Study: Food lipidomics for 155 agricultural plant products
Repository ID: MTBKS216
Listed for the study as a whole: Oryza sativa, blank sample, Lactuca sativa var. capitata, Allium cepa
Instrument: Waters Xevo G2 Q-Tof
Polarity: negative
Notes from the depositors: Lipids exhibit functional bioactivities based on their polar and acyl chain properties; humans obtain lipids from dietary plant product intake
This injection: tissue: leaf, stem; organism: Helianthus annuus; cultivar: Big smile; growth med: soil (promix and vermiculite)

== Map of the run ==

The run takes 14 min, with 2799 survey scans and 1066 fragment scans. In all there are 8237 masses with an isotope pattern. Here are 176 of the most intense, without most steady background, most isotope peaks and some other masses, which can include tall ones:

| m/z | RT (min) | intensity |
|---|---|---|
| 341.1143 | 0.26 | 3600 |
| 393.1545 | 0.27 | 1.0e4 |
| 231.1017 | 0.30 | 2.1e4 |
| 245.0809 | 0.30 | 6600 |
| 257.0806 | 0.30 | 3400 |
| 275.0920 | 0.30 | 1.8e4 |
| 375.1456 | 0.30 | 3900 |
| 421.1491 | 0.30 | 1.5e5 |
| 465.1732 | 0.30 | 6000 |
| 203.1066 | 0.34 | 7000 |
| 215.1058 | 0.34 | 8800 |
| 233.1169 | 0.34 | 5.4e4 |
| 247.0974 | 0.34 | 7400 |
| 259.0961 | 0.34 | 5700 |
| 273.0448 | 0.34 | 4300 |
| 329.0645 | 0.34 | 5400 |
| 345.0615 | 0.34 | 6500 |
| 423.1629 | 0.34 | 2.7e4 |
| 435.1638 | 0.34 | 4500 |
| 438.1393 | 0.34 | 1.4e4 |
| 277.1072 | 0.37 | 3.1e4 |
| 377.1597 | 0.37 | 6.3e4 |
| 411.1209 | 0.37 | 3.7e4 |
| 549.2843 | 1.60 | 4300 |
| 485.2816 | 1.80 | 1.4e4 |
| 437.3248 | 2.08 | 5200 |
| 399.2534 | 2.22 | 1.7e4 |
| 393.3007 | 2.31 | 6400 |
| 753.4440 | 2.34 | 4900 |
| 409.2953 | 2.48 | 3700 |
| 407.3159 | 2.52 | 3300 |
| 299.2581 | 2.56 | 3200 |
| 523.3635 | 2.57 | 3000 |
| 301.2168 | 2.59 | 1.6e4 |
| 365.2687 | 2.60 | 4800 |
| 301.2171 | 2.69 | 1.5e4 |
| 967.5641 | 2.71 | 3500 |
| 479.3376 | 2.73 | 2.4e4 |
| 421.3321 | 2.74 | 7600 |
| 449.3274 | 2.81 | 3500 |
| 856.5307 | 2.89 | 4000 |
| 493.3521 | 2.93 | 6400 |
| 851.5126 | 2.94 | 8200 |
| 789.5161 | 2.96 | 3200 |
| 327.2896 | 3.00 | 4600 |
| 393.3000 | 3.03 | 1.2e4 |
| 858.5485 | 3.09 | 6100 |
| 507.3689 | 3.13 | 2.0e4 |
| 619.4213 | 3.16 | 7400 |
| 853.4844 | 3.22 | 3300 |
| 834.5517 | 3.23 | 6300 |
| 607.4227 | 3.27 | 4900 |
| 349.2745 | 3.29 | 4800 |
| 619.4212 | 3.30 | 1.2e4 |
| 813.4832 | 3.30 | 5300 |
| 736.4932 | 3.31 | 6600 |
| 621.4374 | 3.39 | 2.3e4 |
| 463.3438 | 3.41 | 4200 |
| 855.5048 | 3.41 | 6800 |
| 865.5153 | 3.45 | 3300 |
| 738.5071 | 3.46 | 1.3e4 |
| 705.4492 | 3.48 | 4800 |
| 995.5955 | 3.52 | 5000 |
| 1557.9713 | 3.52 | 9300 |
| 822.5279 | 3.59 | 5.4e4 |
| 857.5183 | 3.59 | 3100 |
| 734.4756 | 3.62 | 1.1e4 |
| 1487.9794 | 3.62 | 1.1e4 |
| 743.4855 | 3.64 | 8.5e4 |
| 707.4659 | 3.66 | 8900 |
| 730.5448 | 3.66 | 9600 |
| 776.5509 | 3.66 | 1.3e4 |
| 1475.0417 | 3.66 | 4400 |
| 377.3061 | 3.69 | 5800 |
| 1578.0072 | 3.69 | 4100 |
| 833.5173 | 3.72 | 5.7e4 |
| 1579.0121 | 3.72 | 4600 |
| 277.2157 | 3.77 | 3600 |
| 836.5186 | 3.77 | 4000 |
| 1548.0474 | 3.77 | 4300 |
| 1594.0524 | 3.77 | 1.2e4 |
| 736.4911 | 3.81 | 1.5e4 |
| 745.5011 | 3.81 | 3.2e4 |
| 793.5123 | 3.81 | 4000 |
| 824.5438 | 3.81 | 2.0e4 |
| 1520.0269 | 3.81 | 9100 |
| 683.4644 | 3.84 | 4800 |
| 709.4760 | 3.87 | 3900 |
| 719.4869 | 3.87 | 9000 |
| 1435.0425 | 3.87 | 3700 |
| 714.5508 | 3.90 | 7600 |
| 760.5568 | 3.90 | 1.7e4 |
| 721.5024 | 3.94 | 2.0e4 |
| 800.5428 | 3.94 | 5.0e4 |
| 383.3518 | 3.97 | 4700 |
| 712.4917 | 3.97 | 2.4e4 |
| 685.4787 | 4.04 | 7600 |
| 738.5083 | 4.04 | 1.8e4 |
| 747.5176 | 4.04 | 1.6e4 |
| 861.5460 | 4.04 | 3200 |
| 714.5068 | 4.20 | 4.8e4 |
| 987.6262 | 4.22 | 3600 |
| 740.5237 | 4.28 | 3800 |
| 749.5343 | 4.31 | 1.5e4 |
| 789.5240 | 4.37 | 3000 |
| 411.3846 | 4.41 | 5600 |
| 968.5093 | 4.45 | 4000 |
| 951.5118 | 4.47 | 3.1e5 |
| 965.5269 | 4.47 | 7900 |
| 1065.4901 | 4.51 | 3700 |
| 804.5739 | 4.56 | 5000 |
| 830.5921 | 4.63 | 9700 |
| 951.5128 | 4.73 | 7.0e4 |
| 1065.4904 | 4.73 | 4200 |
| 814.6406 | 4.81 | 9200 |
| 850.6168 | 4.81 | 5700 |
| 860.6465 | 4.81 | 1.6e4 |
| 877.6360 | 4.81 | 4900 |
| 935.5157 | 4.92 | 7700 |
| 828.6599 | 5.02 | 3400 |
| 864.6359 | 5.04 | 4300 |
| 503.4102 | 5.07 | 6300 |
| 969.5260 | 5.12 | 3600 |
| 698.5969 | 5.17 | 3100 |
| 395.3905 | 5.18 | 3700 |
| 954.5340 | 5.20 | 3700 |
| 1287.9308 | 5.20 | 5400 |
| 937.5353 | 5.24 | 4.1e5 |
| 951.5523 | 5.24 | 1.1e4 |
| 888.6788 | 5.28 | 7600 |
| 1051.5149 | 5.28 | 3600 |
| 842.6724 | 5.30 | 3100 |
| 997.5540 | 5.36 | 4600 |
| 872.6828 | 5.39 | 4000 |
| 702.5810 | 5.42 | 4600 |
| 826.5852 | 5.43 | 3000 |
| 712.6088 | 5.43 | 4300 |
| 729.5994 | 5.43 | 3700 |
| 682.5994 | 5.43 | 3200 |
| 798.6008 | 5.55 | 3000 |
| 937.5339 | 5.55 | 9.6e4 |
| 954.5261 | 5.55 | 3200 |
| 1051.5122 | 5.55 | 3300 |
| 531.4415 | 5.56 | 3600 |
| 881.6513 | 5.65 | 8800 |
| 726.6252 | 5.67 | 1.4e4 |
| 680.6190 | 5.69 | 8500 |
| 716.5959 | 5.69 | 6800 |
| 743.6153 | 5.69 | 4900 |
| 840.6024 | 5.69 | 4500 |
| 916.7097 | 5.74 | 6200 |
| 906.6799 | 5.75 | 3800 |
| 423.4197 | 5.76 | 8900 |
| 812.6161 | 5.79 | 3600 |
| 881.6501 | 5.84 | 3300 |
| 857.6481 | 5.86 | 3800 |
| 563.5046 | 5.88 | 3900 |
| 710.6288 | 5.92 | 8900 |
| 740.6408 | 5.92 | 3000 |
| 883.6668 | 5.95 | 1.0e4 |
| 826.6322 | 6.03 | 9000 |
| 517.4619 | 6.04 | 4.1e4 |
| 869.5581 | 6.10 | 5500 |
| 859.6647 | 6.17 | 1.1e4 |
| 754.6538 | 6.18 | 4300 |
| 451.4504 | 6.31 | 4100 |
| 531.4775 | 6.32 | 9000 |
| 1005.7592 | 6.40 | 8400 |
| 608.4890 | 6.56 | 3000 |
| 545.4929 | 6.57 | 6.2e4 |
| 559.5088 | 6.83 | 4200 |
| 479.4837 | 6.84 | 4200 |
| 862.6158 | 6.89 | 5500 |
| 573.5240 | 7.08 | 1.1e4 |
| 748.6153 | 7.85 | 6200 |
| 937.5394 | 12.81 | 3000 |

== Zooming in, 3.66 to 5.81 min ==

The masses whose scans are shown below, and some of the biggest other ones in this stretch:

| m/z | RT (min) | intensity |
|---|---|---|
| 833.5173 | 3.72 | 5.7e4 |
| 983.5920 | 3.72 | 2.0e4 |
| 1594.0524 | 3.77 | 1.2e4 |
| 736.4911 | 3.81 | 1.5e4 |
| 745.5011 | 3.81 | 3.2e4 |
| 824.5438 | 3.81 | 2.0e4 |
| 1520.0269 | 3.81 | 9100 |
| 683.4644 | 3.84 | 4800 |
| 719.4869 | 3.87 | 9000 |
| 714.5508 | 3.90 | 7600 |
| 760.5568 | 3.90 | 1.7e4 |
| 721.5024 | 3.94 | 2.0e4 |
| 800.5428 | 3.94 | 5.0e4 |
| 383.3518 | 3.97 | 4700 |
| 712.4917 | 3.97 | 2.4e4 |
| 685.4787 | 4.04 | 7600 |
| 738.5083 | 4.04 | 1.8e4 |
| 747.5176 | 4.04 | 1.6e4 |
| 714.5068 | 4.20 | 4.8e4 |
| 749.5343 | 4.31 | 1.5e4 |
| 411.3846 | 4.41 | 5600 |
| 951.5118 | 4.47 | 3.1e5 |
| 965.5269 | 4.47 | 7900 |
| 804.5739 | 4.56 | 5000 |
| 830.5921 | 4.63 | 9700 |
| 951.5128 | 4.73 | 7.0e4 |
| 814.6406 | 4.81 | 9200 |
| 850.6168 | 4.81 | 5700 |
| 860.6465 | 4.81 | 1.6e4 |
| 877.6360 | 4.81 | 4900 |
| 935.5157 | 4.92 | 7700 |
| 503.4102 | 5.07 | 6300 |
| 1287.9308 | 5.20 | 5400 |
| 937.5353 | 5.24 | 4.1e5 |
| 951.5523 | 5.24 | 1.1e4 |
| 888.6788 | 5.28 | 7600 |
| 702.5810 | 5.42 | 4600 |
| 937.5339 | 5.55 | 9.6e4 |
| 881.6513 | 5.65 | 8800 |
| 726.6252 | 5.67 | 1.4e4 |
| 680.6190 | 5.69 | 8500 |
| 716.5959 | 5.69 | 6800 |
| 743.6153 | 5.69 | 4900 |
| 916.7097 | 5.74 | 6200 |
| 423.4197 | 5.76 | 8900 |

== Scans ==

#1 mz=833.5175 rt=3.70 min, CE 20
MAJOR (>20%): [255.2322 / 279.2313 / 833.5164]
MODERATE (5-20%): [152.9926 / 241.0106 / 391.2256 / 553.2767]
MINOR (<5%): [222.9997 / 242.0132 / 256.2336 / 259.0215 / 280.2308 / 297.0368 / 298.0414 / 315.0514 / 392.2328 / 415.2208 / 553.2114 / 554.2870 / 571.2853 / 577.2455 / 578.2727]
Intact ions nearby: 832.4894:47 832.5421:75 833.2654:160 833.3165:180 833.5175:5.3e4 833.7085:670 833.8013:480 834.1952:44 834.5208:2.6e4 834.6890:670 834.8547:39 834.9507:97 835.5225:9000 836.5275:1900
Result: PI 16:0_18:2, C43H79O13P, [M-H]-; phosphatidylinositol by its class-specific fragments.
Fragment ions:
  222.9997 C6H8O7P-
  241.0106 C6H10O8P-
  255.2322 C16H31O2-
  259.0215 C6H12O9P-
  279.2313 C18H31O2-
  297.0368 C9H14O9P-
  553.2767 C25H46O11P-
  571.2853 C25H48O12P-
  833.5164 precursor

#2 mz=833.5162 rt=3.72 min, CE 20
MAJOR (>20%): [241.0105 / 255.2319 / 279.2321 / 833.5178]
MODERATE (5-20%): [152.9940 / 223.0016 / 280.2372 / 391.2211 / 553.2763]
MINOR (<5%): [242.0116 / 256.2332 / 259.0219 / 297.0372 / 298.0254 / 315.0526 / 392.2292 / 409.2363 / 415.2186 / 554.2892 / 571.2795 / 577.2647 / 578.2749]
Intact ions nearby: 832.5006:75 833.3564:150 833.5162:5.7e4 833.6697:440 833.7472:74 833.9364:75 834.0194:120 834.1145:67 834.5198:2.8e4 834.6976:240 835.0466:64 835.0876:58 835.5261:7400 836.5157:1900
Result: Lipid: PI 16:0_18:2 (C43H79O13P, [M-H]-). Chain lengths come from the fragments; sn-positions and double-bond positions are open.
Fragment ions:
  241.0105 C6H10O8P-
  255.2319 C16H31O2-
  279.2321 C18H31O2-
  297.0372 C9H14O9P-
  553.2763 C25H46O11P-
  833.5178 precursor

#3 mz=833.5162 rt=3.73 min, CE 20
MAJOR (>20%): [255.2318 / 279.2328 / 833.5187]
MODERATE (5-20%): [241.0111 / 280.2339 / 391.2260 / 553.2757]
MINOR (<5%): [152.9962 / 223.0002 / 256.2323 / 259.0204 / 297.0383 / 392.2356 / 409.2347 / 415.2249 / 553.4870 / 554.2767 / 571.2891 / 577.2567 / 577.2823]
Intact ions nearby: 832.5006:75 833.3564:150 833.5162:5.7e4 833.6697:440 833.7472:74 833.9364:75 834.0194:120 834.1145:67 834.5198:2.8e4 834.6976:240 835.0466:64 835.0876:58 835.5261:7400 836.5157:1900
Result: Level 3: PI 16:0_18:2 | C43H79O13P | [M-H]-.
Fragment ions:
  152.9962 C3H6O5P-
  223.0002 C6H8O7P-
  241.0111 C6H10O8P-
  255.2318 C16H31O2-
  279.2328 C18H31O2-
  553.2757 C25H46O11P-
  571.2891 C25H48O12P-
  833.5187 precursor

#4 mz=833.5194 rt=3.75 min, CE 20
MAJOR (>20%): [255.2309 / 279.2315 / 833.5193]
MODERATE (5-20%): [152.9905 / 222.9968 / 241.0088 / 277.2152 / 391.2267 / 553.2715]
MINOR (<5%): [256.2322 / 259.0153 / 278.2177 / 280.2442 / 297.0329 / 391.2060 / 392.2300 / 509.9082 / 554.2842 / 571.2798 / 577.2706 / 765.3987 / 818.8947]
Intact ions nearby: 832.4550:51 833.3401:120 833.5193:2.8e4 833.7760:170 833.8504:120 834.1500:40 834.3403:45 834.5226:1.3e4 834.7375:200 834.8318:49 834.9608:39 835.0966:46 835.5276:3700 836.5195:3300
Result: phosphatidylinositol; PI 16:0_18:2; C43H79O13P; [M-H]-.
Fragment ions:
  255.2309 C16H31O2-
  259.0153 C13H8O4P-
  277.2152 C18H29O2-
  279.2315 C18H31O2-
  833.5193 precursor

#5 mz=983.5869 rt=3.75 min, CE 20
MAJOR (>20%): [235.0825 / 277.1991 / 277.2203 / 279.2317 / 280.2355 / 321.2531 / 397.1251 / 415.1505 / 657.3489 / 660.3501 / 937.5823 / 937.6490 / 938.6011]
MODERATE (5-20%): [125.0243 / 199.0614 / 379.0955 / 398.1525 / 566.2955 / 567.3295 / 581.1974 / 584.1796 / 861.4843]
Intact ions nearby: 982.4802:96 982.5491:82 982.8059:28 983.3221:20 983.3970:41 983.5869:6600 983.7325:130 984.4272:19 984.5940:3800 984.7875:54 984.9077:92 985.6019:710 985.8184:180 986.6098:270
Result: Ion formula probably C52H88O15P-. Estimated probability 0.61.
Fragment ions:
  125.0243 C6H5O3-
  199.0614 C9H11O5-
  235.0825 C9H15O7-
  279.2317 C18H31O2-
  398.1525 C26H22O4-•
  581.1974 C24H38O14P-
  937.5823 C51H86O13P-

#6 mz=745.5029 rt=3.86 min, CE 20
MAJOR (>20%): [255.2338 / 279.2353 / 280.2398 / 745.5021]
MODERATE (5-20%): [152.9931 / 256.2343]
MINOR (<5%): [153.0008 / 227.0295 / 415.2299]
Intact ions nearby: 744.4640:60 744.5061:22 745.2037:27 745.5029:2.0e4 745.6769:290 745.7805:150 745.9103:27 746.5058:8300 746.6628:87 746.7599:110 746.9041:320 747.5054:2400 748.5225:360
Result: Ion formula C40H74O10P-; adduct and structure open. This scan alone may not settle the call.

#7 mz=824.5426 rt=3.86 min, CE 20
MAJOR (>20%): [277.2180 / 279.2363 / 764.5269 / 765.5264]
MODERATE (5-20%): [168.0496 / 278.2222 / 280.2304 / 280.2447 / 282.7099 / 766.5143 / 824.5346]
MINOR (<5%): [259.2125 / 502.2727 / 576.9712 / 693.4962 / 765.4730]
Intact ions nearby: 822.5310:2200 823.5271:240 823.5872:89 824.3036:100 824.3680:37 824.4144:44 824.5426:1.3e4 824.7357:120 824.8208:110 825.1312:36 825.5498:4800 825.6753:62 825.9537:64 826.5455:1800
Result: Ion formula C45H79NO10P-; adduct and structure open.

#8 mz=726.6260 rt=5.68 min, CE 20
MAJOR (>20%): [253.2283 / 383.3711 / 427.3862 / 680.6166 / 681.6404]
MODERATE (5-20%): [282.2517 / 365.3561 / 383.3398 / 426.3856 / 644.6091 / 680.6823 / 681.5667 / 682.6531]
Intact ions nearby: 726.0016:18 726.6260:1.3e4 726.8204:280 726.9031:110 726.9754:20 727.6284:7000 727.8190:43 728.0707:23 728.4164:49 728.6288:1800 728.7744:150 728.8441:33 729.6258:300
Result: Ion formula probably C43H84NO7-.

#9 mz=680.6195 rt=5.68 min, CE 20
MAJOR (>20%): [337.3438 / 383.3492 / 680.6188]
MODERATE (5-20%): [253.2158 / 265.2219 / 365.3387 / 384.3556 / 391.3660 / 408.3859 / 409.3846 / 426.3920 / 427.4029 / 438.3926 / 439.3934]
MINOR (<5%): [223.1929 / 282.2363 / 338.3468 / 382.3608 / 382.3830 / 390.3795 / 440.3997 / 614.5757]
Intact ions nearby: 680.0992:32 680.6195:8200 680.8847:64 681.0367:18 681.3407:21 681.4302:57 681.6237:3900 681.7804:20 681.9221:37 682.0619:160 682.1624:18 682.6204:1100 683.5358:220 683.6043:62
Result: Comes out with scan 8, and together they fit one molecule, C42H83NO5, as [M+HCOO]- there and [M-H]- here. So this ion is probably C42H82NO5-.

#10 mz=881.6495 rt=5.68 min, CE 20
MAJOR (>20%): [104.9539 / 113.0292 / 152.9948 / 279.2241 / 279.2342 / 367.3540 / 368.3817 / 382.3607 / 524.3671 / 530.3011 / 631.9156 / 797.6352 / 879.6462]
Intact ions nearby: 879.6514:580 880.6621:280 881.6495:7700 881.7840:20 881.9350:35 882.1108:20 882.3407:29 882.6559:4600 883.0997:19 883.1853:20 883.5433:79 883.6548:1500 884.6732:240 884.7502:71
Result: Ion formula probably C54H89O9-. This scan alone may not settle the call. Some main peaks are unassigned, so the spectrum may be mixed.

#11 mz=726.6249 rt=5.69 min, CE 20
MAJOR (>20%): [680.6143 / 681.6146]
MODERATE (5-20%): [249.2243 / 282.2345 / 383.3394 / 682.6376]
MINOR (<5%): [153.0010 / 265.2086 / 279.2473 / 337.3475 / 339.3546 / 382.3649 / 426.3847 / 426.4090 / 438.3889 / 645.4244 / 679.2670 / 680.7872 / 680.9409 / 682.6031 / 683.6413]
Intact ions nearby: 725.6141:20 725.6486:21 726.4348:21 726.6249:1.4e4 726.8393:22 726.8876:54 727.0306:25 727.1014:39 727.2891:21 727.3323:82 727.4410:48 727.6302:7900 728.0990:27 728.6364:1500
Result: Ion formula C43H84NO7-; adduct and structure open. Estimated probability 0.96. Class: Sphingolipids. This scan alone may not settle the call.
Fragment ions:
  680.6143 C42H82NO5-
  682.6376 C42H84NO5-

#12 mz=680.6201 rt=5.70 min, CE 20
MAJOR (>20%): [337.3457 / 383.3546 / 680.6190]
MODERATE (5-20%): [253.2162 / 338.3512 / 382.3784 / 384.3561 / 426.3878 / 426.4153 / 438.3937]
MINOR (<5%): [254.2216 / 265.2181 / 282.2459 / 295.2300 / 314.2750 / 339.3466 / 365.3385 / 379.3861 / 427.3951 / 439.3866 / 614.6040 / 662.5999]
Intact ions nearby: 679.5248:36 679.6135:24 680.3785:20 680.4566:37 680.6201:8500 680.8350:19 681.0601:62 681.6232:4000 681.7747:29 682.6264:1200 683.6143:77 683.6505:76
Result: Comes out with scan 8, and together they fit one molecule, C42H83NO5, as [M+HCOO]- there and [M-H]- here. So this ion is probably C42H82NO5-.
Fragment ions:
  253.2162 C16H29O2-
  265.2181 C17H29O2-
  337.3457 C23H45O-
  383.3546 C24H47O3-
  438.3937 C27H52NO3-
  614.6040 C38H80NO4-
  680.6190 precursor

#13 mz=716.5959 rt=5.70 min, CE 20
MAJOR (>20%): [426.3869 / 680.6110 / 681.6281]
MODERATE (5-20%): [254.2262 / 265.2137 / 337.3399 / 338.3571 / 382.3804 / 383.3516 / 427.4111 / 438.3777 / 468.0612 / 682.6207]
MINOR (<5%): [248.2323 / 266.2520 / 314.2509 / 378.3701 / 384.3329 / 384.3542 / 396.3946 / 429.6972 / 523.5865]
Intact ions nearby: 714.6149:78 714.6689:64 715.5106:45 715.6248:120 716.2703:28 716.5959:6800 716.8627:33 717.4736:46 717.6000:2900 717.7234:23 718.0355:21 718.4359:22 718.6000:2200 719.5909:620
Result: Comes out with scan 12, and the two masses fit one molecule, C42H83NO5, as [M-H]- there and [M+Cl]- here. The ion is then C42H83ClNO5-.
Fragment ions:
  383.3516 C24H47O3-
  426.3869 C27H53ClN-

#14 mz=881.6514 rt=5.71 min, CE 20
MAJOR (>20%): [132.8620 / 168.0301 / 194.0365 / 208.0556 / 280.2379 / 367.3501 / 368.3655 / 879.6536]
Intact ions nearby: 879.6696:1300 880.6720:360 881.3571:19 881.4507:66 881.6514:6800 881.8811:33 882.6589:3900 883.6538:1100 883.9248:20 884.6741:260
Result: Ion formula probably C54H89O9-. This scan alone may not settle the call.

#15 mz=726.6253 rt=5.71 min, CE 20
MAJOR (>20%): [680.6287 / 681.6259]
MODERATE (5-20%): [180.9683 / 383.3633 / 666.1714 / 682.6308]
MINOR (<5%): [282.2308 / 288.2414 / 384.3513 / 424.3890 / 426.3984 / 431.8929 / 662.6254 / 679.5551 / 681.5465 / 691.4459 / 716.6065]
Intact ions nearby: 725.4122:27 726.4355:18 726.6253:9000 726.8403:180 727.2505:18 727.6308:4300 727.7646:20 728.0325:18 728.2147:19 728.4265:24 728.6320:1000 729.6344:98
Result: Appears at about the same time as scan 12, and the two masses fit one molecule, C42H83NO5, as [M-H]- there and [M+HCOO]- here. So this ion is probably C43H84NO7-.

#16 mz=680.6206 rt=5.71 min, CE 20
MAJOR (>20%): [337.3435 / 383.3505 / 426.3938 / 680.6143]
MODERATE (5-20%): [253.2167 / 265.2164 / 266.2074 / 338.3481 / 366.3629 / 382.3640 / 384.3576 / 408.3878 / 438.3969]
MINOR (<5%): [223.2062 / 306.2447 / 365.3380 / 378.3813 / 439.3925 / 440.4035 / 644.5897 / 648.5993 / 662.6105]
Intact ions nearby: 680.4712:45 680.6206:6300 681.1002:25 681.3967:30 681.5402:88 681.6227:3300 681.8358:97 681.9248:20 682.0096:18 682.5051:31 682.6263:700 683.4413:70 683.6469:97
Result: Elutes with scan 8, and together they fit one molecule, C42H83NO5, as [M+HCOO]- there and [M-H]- here. So this ion is probably C42H82NO5-.
Fragment ions:
  223.2062 C15H27O-
  253.2167 C16H29O2-
  265.2164 C17H29O2-
  306.2447 C19H32NO2-
  383.3505 C24H47O3-
  426.3938 C26H52NO3-
  438.3969 C27H52NO3-
  662.6105 C42H80NO4-
  680.6143 precursor

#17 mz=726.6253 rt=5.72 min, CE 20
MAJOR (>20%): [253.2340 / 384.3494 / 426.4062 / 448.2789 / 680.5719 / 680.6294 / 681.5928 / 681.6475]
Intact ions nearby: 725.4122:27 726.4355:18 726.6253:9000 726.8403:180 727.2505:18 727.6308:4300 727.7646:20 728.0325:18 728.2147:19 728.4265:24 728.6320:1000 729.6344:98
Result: Elutes with scan 12, and the two masses fit one molecule, C42H83NO5, as [M-H]- there and [M+HCOO]- here. So this ion is probably C43H84NO7-.

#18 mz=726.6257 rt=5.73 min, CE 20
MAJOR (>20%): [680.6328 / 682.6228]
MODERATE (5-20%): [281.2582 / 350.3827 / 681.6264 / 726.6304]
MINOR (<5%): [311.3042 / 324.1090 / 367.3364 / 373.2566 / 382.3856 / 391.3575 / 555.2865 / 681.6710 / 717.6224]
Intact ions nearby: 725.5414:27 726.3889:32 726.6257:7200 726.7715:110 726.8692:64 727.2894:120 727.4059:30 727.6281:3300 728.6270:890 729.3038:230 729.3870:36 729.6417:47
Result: Elutes with scan 12, and the two masses fit one molecule, C42H83NO5, as [M-H]- there and [M+HCOO]- here. So this ion is probably C43H84NO7-.

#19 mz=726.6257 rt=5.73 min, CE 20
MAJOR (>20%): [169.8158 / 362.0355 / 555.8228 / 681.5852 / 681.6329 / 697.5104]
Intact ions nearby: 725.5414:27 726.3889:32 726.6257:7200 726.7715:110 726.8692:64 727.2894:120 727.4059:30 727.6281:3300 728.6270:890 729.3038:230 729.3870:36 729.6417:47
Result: Elutes with scan 12, and together they fit one molecule, C42H83NO5, as [M-H]- there and [M+HCOO]- here. The ion is then C43H84NO7-.

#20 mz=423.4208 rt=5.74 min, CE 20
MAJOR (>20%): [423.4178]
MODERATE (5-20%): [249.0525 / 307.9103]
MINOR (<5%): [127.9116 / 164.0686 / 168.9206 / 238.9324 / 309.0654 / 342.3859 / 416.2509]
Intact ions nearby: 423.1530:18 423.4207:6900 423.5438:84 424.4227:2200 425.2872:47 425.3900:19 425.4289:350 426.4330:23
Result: Ion formula probably C28H55O2-. This scan alone may not settle the call.

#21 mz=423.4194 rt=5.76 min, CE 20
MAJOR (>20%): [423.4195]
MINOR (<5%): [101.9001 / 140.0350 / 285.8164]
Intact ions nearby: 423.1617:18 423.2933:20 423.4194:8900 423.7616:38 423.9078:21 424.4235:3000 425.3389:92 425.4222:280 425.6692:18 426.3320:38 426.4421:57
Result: Ion formula probably C28H55O2-.

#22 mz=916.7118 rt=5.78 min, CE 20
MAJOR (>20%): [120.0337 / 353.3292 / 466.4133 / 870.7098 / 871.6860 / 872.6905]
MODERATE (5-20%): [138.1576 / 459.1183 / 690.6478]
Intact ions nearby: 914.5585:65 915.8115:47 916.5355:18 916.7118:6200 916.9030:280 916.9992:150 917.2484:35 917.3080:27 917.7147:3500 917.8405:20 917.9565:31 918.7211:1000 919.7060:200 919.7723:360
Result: Ion formula probably C51H98NO12-.

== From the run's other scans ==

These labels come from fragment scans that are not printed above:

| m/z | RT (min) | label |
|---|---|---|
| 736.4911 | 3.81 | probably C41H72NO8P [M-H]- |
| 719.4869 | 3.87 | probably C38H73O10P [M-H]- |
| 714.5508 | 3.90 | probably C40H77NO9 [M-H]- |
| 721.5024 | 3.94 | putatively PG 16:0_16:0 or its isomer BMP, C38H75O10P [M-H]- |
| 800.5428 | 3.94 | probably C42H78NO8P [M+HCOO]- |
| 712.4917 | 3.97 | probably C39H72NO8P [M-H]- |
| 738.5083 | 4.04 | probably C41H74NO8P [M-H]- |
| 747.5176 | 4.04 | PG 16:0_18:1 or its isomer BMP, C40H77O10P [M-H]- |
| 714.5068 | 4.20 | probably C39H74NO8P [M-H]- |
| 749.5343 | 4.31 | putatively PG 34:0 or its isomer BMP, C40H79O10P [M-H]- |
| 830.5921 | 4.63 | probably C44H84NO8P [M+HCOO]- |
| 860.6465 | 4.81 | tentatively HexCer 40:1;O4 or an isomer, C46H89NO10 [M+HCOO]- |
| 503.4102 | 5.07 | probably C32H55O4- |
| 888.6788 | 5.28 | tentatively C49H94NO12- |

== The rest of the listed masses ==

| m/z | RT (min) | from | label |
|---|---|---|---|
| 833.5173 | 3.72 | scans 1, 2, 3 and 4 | PI 16:0_18:2, C43H79O13P [M-H]- |
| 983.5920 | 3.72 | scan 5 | tentatively C52H88O15P- |
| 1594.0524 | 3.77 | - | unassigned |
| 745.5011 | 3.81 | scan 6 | probably C40H74O10P- |
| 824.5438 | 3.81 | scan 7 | probably C45H79NO10P- |
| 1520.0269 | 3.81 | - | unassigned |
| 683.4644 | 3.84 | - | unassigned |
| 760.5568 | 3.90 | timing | probably [M+HCOO]- of the molecule that gives 714.5508 (C40H77NO9) |
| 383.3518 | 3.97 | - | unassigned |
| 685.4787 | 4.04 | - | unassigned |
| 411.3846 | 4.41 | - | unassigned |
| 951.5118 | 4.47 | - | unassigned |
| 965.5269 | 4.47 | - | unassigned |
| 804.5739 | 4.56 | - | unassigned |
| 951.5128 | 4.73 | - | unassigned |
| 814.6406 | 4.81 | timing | probably [M-H]- of the molecule that gives 860.6465 (tentatively HexCer 40:1;O4 or an isomer) |
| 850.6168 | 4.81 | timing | probably [M+Cl]- of the molecule that gives 860.6465 (tentatively HexCer 40:1;O4 or an isomer) |
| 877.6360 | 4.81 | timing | probably [M+NO3]- of the molecule that gives 860.6465 (tentatively HexCer 40:1;O4 or an isomer) |
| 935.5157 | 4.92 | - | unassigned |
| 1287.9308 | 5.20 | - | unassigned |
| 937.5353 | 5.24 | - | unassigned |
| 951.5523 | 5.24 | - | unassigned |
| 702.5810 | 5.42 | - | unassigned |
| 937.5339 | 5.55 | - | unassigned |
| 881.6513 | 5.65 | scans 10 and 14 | tentatively C54H89O9- (the spectrum may be mixed) |
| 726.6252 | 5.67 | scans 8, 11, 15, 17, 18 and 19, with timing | probably [M+HCOO]- of the molecule that gives 680.6190 (C42H83NO5) |
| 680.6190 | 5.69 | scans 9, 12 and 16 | probably C42H83NO5 [M-H]- |
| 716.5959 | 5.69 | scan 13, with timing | probably [M+Cl]- of the molecule that gives 680.6190 (C42H83NO5) |
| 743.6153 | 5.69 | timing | probably [M+NO3]- of the molecule that gives 680.6190 (C42H83NO5) |
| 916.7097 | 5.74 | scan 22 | tentatively C51H98NO12- |
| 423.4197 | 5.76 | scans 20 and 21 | tentatively C28H55O2- |

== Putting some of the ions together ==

- At 3.90 min, 2 masses probably come from one molecule, C40H77NO9: 714.5508 [M-H]- and 760.5568 [M+HCOO]-.
- At 4.81 min, 4 masses probably come from one molecule, tentatively HexCer 40:1;O4 or an isomer (C46H89NO10): 860.6465 [M+HCOO]-, 814.6406 [M-H]-, 850.6168 [M+Cl]- and 877.6360 [M+NO3]-.
- At 5.69 min, 4 masses probably come from one molecule, C42H83NO5: 680.6190 [M-H]-, 726.6252 [M+HCOO]-, 716.5959 [M+Cl]- and 743.6153 [M+NO3]-.